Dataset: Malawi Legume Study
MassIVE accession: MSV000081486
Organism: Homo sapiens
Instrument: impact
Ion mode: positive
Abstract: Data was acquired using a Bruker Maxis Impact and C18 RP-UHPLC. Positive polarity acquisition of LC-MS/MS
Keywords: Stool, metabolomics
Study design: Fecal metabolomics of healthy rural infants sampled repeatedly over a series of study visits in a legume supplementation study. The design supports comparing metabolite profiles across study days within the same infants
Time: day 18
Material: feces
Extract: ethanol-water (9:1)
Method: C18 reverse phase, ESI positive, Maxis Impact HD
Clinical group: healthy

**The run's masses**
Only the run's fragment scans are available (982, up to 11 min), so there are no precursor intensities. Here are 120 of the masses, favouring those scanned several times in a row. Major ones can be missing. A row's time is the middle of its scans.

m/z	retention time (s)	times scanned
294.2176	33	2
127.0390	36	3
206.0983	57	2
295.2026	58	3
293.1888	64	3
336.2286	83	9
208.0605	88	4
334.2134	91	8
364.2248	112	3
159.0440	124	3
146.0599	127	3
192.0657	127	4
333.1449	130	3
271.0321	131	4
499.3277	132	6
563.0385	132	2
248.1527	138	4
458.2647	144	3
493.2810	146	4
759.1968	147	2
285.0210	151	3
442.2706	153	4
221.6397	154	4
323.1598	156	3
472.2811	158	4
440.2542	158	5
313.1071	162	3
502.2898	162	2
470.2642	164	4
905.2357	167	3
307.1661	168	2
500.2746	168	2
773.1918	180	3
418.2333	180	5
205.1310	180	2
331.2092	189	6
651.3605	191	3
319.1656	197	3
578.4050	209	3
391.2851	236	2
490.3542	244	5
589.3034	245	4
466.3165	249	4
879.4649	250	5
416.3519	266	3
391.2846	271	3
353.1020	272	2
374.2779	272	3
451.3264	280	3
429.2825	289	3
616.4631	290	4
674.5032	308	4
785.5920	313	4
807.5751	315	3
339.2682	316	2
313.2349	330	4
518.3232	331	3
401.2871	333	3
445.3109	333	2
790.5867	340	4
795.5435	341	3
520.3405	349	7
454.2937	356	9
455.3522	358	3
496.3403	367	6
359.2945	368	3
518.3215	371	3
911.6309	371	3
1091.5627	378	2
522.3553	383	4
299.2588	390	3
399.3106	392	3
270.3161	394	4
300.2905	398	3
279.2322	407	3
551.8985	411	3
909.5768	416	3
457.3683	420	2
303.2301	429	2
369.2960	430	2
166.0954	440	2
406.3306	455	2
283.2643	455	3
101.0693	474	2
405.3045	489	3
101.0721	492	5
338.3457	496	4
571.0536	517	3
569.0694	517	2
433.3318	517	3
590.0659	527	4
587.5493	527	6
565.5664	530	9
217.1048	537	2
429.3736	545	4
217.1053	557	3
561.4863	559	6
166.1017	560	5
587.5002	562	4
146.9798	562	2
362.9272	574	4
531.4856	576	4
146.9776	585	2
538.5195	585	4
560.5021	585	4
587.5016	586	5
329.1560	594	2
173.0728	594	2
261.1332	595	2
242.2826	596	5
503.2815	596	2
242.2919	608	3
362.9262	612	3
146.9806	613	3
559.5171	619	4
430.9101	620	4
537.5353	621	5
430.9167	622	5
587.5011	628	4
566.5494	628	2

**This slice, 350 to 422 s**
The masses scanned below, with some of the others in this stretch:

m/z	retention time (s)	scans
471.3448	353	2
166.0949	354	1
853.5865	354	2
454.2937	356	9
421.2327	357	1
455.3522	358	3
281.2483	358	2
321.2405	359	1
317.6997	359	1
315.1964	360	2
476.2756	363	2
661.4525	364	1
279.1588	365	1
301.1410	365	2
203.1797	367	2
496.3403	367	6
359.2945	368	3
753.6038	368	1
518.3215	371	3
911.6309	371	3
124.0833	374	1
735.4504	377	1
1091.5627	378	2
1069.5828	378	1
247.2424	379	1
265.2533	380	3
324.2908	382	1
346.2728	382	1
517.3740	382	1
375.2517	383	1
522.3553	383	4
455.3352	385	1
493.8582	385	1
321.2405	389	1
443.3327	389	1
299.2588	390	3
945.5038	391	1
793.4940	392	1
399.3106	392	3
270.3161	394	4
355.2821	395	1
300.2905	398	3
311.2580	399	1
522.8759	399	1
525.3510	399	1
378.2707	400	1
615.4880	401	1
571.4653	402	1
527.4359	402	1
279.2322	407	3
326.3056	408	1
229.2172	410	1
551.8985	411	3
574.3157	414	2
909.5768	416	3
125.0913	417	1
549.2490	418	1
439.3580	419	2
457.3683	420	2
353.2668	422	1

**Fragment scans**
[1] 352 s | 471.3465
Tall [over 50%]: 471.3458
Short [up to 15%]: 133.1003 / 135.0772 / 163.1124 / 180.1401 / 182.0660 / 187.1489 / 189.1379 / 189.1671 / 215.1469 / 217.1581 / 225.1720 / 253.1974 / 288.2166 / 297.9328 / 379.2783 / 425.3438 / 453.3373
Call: Mass differences fit H2O to 453.3373. Ion formula C30H47O4+; adduct and structure open.

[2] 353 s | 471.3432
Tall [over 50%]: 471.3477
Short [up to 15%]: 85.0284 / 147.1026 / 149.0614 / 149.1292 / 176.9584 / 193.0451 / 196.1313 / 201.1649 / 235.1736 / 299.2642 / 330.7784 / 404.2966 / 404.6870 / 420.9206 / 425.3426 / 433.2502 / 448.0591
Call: Ion formula C30H47O4+; adduct and structure open. A better scan would help confirm this.

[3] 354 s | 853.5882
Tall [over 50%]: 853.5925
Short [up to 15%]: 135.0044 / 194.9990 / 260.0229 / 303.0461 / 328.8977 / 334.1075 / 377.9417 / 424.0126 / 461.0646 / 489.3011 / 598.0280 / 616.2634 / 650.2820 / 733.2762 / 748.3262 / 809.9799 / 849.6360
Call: Tentative composition C42H86NaO15+. This ion alone may not settle the call.

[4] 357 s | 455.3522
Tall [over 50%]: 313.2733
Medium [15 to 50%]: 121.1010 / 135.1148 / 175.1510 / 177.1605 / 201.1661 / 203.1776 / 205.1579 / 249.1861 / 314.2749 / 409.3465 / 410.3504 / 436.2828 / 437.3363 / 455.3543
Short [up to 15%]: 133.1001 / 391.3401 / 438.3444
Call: Mass differences fit CH2O2 to 409.3465. Ion formula C30H47O3+; adduct and structure open.

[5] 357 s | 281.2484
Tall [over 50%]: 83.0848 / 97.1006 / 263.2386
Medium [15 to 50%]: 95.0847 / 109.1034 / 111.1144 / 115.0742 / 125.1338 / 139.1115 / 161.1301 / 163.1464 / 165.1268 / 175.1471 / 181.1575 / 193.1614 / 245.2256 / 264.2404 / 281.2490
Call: Mass differences fit H2O to 263.2386, 2 H2O to 245.2256. C18H33O2+; most likely C18H32O2 as [M+H]+. No structure assigned. Class: Fatty Acyls.

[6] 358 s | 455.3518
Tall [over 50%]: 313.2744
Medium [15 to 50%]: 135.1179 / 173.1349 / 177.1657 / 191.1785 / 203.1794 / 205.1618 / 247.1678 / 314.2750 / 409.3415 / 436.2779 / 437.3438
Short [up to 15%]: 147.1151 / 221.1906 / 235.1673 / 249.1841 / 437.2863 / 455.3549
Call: Ion formula C30H47O3+; adduct and structure open.

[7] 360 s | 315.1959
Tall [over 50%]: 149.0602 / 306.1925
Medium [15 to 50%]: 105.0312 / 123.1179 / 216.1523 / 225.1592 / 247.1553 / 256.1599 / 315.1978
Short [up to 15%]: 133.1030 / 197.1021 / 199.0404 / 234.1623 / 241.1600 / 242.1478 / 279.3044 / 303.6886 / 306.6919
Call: Tentative composition C20H27O3+. Much of the strong signal is not assigned to this ion.

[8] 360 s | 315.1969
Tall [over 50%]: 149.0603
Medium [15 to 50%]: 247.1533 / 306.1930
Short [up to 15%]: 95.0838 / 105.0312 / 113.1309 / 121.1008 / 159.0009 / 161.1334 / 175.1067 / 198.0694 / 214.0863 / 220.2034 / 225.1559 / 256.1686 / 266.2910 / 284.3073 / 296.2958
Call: Tentative composition C20H27O3+.

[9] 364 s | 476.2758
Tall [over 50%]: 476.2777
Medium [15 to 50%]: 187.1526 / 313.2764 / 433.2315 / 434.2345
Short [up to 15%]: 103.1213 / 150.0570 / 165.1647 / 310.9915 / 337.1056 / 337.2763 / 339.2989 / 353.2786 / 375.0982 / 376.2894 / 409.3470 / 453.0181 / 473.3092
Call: A weak lead: LPE 16:0, C21H44NO7P, [M+Na]+.

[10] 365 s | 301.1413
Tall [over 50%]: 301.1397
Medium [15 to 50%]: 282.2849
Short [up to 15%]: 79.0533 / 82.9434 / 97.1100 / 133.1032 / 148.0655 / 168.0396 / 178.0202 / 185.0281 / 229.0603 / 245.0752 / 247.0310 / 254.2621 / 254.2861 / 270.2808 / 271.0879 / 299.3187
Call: Tentative composition C16H22NaO4+. A better scan would help confirm this.

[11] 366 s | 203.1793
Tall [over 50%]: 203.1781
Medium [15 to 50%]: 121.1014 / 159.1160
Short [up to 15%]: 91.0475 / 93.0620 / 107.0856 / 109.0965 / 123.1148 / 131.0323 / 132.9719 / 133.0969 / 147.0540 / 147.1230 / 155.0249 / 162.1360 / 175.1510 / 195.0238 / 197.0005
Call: Tentative composition C15H23+.

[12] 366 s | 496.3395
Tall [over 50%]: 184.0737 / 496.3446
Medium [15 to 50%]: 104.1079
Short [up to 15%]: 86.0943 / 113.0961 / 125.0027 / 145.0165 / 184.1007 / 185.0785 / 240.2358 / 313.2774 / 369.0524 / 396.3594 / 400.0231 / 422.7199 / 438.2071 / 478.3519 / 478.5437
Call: LPC 16:0, C24H50NO7P, [M+H]+; lysophosphatidylcholine by its class-specific fragments.

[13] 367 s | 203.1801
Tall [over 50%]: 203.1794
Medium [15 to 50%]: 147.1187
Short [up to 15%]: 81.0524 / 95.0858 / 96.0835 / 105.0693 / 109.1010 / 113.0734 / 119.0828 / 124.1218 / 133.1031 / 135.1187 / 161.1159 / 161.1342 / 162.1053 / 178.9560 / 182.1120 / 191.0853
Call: Mass differences fit C3H6 to 161.1342. Ion formula C15H23+; adduct and structure open.

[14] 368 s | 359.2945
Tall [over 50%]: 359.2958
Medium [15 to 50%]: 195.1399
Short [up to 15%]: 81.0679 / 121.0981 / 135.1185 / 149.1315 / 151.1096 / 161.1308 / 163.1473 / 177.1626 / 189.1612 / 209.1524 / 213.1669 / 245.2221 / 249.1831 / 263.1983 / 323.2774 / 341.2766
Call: Ion formula C24H39O2+; adduct and structure open.

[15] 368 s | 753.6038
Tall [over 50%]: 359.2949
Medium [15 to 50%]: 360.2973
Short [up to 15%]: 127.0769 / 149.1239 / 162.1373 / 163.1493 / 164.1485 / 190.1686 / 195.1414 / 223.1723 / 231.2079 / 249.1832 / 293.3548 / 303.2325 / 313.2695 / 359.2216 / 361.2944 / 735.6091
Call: Ion formula C48H81O6+; adduct and structure open.

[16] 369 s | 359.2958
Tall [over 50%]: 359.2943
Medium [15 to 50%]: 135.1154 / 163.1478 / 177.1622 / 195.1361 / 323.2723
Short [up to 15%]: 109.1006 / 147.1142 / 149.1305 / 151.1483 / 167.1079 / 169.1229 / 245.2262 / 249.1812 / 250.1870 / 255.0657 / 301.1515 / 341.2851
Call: Mass differences fit H2O to 341.2851. Ion formula C24H39O2+; adduct and structure open.

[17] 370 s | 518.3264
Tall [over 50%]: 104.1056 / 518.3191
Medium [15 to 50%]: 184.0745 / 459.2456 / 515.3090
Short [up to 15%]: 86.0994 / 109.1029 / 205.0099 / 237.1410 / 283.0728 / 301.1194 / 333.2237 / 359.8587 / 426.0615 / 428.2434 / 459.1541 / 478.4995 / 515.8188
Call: Elutes with scan 12, and the two masses fit one molecule, C24H50NO7P, as [M+H]+ there and [M+Na]+ here. The ion is then C24H50NNaO7P+.

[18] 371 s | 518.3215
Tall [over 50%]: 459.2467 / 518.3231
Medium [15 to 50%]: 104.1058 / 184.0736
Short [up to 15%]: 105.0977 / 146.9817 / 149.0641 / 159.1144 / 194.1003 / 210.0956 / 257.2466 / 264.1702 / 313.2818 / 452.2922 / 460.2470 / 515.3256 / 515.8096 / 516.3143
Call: Elutes with scan 12, and together they fit one molecule, C24H50NO7P, as [M+H]+ there and [M+Na]+ here. Mass differences fit C3H9N to 459.2467. Likely the lipid LPC 16:0 (C24H50NO7P, [M+Na]+).

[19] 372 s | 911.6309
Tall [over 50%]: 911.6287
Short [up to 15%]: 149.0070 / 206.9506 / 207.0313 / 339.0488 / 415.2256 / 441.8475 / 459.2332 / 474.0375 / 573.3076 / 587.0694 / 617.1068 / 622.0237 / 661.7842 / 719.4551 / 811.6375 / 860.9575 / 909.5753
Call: Tentative composition C45H92NaO16+. This ion alone may not settle the call.

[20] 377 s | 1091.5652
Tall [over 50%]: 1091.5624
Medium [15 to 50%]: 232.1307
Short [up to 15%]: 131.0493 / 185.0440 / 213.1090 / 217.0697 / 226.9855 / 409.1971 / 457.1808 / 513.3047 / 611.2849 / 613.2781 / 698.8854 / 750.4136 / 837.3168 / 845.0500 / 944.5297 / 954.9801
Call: C51H88NaO23+; most likely C51H88O23 as [M+Na]+. No structure assigned. Class: Organooxygen compounds. This ion alone may not settle the call.

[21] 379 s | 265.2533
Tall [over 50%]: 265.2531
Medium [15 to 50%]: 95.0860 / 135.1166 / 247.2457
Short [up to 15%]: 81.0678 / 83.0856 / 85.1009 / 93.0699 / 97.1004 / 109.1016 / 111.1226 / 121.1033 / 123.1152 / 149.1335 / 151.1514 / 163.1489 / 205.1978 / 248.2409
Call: Ion formula C18H33O+; adduct and structure open. A better scan would help confirm this.

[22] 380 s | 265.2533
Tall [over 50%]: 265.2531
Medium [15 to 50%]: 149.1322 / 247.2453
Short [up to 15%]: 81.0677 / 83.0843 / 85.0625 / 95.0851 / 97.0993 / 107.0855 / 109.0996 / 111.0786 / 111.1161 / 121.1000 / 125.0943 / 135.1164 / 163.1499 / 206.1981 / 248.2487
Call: Ion formula C18H33O+; adduct and structure open. A better scan would help confirm this.

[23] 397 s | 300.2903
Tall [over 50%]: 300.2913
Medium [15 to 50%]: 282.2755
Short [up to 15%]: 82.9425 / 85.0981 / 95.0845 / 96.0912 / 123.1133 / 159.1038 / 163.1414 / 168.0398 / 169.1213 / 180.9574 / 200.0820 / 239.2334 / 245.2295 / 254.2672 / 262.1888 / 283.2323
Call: Tentative composition C18H38NO2+.

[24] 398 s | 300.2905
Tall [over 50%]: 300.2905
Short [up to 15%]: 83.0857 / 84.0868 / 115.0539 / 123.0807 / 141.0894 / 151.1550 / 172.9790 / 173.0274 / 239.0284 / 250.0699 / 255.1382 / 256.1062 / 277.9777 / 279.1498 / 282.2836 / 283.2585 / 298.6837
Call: Ion formula C18H38NO2+; adduct and structure open.

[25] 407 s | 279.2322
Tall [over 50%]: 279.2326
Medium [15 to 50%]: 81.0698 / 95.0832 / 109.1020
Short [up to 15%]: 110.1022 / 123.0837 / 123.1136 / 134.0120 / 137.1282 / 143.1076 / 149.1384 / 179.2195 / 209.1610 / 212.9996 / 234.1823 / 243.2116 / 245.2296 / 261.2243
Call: Mass differences fit 2 H2O to 243.2116. Ion formula C18H31O2+; adduct and structure open.

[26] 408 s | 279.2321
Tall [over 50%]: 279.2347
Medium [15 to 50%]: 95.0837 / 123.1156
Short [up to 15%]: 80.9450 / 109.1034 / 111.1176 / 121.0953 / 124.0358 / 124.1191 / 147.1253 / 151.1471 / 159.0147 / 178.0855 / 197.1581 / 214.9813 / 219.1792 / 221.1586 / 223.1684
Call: Mass differences fit C4H8 to 223.1684. Fragments with one fitting formula: 111.1176 C8H15+.

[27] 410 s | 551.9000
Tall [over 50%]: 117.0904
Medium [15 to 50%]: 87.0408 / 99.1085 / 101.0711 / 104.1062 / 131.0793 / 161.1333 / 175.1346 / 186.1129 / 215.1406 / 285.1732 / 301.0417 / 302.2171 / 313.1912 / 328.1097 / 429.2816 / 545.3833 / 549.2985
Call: Fragments with one fitting formula: 161.1333 C12H17+, 104.1062 C5H14NO+, 101.0711 C4H9N2O+. Commonly read as 104.1062 (choline), though other structures fit.

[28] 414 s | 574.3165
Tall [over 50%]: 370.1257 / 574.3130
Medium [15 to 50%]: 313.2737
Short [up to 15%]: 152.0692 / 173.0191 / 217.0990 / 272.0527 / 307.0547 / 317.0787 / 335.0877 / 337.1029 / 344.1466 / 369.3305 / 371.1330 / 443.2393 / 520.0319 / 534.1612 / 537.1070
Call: Candidate ion formulas, none certain: C28H49NO9P+ 0.17.

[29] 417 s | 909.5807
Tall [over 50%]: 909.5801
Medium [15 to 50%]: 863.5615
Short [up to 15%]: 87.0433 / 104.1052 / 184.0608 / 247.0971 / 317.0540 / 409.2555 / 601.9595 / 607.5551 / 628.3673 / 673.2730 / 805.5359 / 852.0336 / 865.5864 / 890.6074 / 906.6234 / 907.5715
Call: Mass differences fit CO2 to 865.5864. Fragments with one fitting formula: 87.0433 C4H7O2+.

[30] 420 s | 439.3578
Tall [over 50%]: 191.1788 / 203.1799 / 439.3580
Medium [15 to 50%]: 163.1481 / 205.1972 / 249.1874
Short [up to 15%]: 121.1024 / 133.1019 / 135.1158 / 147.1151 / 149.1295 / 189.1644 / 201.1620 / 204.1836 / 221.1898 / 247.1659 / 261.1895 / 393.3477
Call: Tentative composition C30H47O2+. A better scan would help confirm this.

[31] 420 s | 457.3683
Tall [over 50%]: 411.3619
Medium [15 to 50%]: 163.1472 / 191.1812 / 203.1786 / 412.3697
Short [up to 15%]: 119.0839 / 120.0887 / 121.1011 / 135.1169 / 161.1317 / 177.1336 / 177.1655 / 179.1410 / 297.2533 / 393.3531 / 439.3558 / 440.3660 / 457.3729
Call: C30H49O3+; most likely C30H48O3 as [M+H]+. No structure assigned.
Possible structures for C30H48O3 [M+H]+ (probability):
Oleanolic acid, CC1(C)CCC2(C(=O)O)CCC3(C)C(=CCC4C5(C)CCC(O)C(C)(C)C5CCC43C)C2C1 13%
Ursolic acid, CC1CCC2(C(=O)O)CCC3(C)C(=CCC4C5(C)CCC(O)C(C)(C)C5CCC43C)C2C1C 6%
28-oxoallobetulin, CC1(C)CCC23CCC4(C)C(CCC5C6(C)CCC(O)C(C)(C)C6CCC54C)C2C1OC3=O 4%
none of these 77%

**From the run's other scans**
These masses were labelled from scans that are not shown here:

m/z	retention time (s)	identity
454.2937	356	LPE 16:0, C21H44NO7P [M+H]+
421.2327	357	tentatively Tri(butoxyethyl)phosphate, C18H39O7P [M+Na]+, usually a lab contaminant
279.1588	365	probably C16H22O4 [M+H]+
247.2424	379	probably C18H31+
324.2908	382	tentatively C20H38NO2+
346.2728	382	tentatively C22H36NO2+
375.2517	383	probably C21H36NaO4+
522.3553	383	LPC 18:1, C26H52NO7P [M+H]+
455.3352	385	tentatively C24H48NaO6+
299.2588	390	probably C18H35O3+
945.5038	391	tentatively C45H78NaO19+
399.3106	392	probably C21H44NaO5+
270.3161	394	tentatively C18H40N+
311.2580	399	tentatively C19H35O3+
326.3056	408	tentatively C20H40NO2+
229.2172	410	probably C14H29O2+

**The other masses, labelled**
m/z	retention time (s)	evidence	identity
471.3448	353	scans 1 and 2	probably C30H47O4+
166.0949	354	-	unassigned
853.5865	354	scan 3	tentatively C42H86NaO15+
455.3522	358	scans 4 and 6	probably C30H47O3+
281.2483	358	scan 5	probably C18H32O2 [M+H]+
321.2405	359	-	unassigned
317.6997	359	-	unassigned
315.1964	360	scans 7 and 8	tentatively C20H27O3+ (the spectrum may be mixed)
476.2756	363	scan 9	tentatively LPE 16:0, C21H44NO7P [M+Na]+
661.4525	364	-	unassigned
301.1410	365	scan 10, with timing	probably [M+Na]+ of the molecule that gives 279.1588 (C16H22O4)
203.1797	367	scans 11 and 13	tentatively C15H23+
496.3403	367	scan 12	LPC 16:0, C24H50NO7P [M+H]+
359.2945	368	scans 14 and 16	probably C24H39O2+
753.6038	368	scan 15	C48H81O6+
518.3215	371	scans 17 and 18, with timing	probably [M+Na]+ of the molecule that gives 496.3403 (LPC 16:0)
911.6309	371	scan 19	tentatively C45H92NaO16+
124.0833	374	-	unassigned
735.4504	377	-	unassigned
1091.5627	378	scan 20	probably C51H88O23 [M+Na]+
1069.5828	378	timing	probably [M+H]+ of the molecule that gives 1091.5627 (C51H88O23)
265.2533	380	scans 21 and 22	probably C18H33O+
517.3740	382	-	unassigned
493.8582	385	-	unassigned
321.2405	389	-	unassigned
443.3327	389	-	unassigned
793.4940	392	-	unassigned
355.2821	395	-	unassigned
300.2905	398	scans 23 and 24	tentatively C18H38NO2+
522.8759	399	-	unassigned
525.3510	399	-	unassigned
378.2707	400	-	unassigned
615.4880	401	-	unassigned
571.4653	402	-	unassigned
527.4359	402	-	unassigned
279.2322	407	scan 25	probably C18H31O2+
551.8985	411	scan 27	unassigned
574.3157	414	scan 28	unassigned
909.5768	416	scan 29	unassigned
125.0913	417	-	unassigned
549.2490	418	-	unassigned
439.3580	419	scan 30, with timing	probably [M+H-H2O]+ of the molecule that gives 457.3683 (C30H48O3)
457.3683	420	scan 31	probably C30H48O3 [M+H]+
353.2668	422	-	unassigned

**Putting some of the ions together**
- At 365 s, 2 masses probably come from one molecule, C16H22O4: 279.1588 [M+H]+ and 301.1410 [M+Na]+.
- At 367 s, 2 masses probably come from one molecule, LPC 16:0 (C24H50NO7P): 496.3403 [M+H]+ and 518.3215 [M+Na]+.
- At 378 s, 2 masses probably come from one molecule, C51H88O23: 1091.5627 [M+Na]+ and 1069.5828 [M+H]+.
- At 420 s, 2 masses probably come from one molecule, C30H48O3: 457.3683 [M+H]+ and 439.3580 [M+H-H2O]+.